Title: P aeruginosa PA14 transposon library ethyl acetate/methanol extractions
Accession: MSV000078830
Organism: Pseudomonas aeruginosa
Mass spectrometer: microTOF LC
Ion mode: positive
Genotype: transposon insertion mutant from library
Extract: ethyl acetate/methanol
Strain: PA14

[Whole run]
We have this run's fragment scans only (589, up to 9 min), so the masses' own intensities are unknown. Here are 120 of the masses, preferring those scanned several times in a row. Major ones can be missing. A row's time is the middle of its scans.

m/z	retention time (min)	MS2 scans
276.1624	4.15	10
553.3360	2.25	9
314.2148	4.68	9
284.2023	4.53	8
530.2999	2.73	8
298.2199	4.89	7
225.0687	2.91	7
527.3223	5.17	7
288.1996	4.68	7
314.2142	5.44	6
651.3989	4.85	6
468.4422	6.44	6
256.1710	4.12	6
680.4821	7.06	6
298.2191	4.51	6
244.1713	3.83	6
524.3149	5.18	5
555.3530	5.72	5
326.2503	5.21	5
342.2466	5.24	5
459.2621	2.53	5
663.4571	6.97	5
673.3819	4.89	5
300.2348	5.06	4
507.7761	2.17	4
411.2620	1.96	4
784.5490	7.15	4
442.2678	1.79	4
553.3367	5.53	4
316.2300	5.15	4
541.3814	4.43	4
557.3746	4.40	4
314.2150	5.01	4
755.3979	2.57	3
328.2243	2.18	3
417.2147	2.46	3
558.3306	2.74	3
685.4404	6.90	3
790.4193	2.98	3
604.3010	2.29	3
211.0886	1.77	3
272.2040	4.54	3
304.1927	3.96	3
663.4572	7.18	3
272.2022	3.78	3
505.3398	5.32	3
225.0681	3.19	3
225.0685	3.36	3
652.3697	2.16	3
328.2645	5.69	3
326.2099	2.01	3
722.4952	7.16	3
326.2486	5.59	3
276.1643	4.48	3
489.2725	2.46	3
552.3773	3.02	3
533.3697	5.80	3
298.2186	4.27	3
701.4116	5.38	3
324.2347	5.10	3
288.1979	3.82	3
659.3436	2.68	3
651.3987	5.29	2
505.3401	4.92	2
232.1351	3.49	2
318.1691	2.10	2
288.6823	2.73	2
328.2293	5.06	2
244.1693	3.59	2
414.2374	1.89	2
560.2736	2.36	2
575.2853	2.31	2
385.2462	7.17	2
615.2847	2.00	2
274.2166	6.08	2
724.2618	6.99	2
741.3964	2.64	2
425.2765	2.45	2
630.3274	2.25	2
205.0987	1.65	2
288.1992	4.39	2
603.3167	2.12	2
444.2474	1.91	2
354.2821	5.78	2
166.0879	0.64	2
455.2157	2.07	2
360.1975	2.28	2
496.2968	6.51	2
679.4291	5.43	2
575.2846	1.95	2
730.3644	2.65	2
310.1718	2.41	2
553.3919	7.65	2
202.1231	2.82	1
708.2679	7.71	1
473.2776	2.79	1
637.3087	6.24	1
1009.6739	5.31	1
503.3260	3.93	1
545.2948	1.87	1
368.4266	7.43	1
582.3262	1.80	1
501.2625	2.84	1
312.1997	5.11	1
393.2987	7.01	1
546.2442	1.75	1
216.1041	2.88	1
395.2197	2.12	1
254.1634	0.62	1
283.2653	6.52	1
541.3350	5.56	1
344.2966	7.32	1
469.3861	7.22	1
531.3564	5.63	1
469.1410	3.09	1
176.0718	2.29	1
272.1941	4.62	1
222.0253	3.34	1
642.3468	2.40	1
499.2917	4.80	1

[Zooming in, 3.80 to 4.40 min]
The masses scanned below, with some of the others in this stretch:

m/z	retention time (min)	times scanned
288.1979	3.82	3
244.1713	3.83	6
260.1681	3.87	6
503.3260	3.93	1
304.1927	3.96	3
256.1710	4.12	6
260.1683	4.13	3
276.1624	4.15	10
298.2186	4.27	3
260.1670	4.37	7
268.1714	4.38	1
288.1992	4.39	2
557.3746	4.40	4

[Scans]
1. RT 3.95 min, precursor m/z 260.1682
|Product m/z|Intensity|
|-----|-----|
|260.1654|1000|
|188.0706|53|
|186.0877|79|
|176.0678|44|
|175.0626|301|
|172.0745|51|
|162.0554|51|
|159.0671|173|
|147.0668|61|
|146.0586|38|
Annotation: Probably not a sample metabolite as such: calcium adduct ion, CaC15H26N+. (p = 0.70)

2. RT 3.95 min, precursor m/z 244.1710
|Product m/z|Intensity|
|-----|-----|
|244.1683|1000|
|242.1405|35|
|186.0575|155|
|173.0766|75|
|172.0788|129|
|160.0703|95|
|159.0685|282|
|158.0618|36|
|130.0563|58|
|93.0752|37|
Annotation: Best structure, with high confidence: HHQ, CCCCCCCc1cc(=O)c2ccccc2[nH]1 (C16H21NO, [M+H]+).

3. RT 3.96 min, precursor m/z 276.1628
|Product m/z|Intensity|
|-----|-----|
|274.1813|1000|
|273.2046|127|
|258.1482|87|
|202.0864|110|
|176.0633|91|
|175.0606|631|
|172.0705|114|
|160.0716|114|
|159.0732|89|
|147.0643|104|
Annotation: Ion formula probably C16H22NO3+. A better scan would help confirm this. Much of the strong signal is not assigned to this ion.

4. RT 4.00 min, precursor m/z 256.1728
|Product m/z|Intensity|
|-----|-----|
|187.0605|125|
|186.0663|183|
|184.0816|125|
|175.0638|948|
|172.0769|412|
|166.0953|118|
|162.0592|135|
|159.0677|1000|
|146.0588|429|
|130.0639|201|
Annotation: Ion formula probably C17H22NO+. A better scan would help confirm this. (p = 0.77).
Peaks: m/z 172.0769 C11H10NO+ (C6H12 lost); m/z 146.0588 C9H8NO+ (C8H14 lost); m/z 130.0639 C9H8N+ (C8H14O lost)

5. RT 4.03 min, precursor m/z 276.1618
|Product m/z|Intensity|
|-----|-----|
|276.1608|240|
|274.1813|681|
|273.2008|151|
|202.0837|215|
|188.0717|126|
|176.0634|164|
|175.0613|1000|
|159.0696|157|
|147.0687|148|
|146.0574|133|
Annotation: Ion C16H22NO3+, likely [M+H]+ of C16H21NO3; structure open. A better scan would help confirm this. (p = 0.75).
Candidates, with the chance of each: 2-heptyl-1,3-dihydroxyquinolin-4-one, CCCCCCCc1c(O)c(=O)c2ccccc2n1O as [M+H]+ (0.11); 1-hydroxy-2-(7-hydroxyheptyl)quinolin-1-ium-4-ol, OCCCCCCCc1cc(O)c2ccccc2[n+]1O as [M+H]+ (0.09); 3-hydroxy-2-(7-hydroxyheptyl)-1H-quinolin-4-one, OCCCCCCCc1nc2ccccc2c(O)c1O as [M+H]+ (in silico) (0.09); something else (0.71)
Peaks: m/z 276.1608 precursor; m/z 188.0717 C11H10NO2+ (C5H12O lost)

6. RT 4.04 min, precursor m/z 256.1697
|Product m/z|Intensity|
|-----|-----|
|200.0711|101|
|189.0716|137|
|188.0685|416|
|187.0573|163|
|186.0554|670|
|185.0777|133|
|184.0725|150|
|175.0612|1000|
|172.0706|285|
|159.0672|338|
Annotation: Ion formula probably C17H22NO+. A better scan would help confirm this. Much of the strong signal is not assigned to this ion.

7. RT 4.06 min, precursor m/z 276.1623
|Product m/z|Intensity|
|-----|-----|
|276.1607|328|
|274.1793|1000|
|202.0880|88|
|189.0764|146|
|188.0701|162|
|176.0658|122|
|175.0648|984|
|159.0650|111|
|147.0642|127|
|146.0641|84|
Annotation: Ion formula probably C16H22NO3+. A better scan would help confirm this.

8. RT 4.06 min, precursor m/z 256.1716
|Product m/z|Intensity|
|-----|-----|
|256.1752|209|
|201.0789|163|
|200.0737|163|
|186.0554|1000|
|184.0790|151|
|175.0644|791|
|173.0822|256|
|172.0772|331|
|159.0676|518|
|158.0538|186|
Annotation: Probably not a sample metabolite as such: calcium adduct ion, CaC13H28O2+. Possibly formed in the source. (p = 0.89)

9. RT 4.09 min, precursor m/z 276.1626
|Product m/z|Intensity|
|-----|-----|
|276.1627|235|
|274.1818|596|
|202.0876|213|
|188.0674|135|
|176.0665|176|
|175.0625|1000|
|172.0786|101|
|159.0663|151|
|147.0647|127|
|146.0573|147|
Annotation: Ion C16H22NO3+, likely [M+H]+ of C16H21NO3; structure open. A better scan would help confirm this. (p = 0.74).
Candidates, with the chance of each: 2-heptyl-1,3-dihydroxyquinolin-4-one, CCCCCCCc1c(O)c(=O)c2ccccc2n1O as [M+H]+ (0.10); 1-hydroxy-2-(7-hydroxyheptyl)quinolin-1-ium-4-ol, OCCCCCCCc1cc(O)c2ccccc2[n+]1O as [M+H]+ (0.08); 3-hydroxy-2-(7-hydroxyheptyl)-1H-quinolin-4-one, OCCCCCCCc1nc2ccccc2c(O)c1O as [M+H]+ (in silico) (0.08); something else (0.74)
Peaks: m/z 202.0876 C12H12NO2+ (C4H10O lost)

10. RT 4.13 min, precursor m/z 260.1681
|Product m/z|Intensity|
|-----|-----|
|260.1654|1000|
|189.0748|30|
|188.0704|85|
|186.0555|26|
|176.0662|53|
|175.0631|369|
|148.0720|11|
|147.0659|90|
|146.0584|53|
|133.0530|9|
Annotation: Ion C16H22NO2+, likely [M+H]+ of C16H21NO2; structure open. (p = 0.78).
Candidates for C16H21NO2 [M+H]+, with the chance of each: 2-heptyl-3-hydroxy-4(1H)-Quinolone, CCCCCCCc1nc2ccccc2c(O)c1O (0.25); something else (0.75)
Peaks: m/z 260.1654 precursor; m/z 188.0704 C11H10NO2+ (C5H12 lost); m/z 146.0584 C9H8NO+ (C7H14O lost)

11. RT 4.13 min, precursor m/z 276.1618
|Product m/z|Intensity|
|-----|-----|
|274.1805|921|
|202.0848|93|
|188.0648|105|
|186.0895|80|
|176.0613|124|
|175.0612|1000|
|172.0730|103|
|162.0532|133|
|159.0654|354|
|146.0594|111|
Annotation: The ion is C16H22NO3+. A better scan would help confirm this.

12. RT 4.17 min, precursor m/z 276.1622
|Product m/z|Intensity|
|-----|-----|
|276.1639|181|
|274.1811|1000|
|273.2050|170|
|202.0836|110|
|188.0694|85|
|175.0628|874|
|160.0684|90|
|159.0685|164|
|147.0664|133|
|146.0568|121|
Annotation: The ion is C16H22NO3+. A better scan would help confirm this.

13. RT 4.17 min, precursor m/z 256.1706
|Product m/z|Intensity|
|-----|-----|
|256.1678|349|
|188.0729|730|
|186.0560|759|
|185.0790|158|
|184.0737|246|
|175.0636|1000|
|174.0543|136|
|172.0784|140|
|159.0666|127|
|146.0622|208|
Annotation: Ion formula probably C17H22NO+. Possibly formed in the source. Much of the strong signal is not assigned to this ion.

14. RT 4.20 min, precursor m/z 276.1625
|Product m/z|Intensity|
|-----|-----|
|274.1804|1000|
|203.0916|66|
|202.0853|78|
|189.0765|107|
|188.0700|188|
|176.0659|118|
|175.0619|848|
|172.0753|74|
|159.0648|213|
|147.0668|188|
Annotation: Ion C16H22NO3+, likely [M+H]+ of C16H21NO3; structure open. (p = 0.88). Likely class: Quinolines and derivatives.
Candidates, with the chance of each: 2-heptyl-1,3-dihydroxyquinolin-4-one, CCCCCCCc1c(O)c(=O)c2ccccc2n1O as [M+H]+ (0.14); 1-hydroxy-2-(7-hydroxyheptyl)quinolin-1-ium-4-ol, OCCCCCCCc1cc(O)c2ccccc2[n+]1O as [M+H]+ (0.11); 3-hydroxy-2-(7-hydroxyheptyl)-1H-quinolin-4-one, OCCCCCCCc1nc2ccccc2c(O)c1O as [M+H]+ (in silico) (0.11); something else (0.64)
Peaks: m/z 202.0853 C12H12NO2+ (C4H10O lost); m/z 188.0700 C11H10NO2+ (C5H12O lost); m/z 172.0753 C11H10NO+ (C5H12O2 lost)

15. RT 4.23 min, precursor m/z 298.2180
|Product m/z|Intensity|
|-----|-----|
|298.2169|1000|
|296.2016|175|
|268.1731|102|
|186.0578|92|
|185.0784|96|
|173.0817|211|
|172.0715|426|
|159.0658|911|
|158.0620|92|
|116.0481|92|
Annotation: The ion is C20H28NO+.

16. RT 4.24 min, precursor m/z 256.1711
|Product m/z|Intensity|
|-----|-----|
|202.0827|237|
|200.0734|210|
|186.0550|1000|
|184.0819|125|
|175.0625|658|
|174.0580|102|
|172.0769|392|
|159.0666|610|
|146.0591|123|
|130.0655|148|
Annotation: Ion formula probably C17H22NO+. Much of the strong signal is not assigned to this ion.

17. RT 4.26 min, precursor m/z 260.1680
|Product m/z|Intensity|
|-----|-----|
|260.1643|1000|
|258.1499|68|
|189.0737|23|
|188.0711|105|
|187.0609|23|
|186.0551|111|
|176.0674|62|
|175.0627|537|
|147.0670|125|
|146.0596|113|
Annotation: Ion C16H22NO2+, likely [M+H]+ of C16H21NO2; structure open. (p = 0.79).
Candidates for C16H21NO2 [M+H]+, with the chance of each: 2-heptyl-3-hydroxy-4(1H)-Quinolone, CCCCCCCc1nc2ccccc2c(O)c1O (0.39); something else (0.61)
Peaks: m/z 260.1643 precursor; m/z 188.0711 C11H10NO2+ (C5H12 lost); m/z 146.0596 C9H8NO+ (C7H14O lost)

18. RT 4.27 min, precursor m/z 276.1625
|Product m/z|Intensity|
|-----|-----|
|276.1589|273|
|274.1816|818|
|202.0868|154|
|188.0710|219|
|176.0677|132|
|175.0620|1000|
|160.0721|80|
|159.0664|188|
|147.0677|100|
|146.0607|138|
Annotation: Ion C16H22NO3+, likely [M+H]+ of C16H21NO3; structure open. A better scan would help confirm this. (p = 0.78).
Candidates, with the chance of each: 2-heptyl-1,3-dihydroxyquinolin-4-one, CCCCCCCc1c(O)c(=O)c2ccccc2n1O as [M+H]+ (0.11); 1-hydroxy-2-(7-hydroxyheptyl)quinolin-1-ium-4-ol, OCCCCCCCc1cc(O)c2ccccc2[n+]1O as [M+H]+ (0.09); 3-hydroxy-2-(7-hydroxyheptyl)-1H-quinolin-4-one, OCCCCCCCc1nc2ccccc2c(O)c1O as [M+H]+ (in silico) (0.09); something else (0.71)
Peaks: m/z 276.1589 precursor; m/z 202.0868 C12H12NO2+ (C4H10O lost); m/z 188.0710 C11H10NO2+ (C5H12O lost); m/z 146.0607 C9H8NO+ (C7H14O2 lost)

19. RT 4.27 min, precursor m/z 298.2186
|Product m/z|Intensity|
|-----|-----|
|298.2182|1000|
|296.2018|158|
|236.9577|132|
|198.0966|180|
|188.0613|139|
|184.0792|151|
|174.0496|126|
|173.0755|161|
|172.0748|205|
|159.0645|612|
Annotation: Ion formula probably C20H28NO+. A better scan would help confirm this. Much of the strong signal is not assigned to this ion.

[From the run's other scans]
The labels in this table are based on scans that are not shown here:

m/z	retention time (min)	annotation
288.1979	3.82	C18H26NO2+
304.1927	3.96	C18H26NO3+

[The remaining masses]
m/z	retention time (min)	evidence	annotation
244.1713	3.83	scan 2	likely HHQ, C16H21NO [M+H]+
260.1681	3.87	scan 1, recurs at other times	probably a calcium adduct ion (perhaps background, or a peak's tail)
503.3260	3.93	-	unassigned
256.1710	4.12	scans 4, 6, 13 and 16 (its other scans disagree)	tentatively C17H22NO+
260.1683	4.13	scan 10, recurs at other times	probably C16H21NO2 [M+H]+ (perhaps background, or a peak's tail)
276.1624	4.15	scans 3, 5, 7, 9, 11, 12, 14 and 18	probably C16H21NO3 [M+H]+
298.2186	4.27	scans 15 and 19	probably C20H28NO+
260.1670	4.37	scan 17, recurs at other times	probably C16H21NO2 [M+H]+ (perhaps background, or a peak's tail)
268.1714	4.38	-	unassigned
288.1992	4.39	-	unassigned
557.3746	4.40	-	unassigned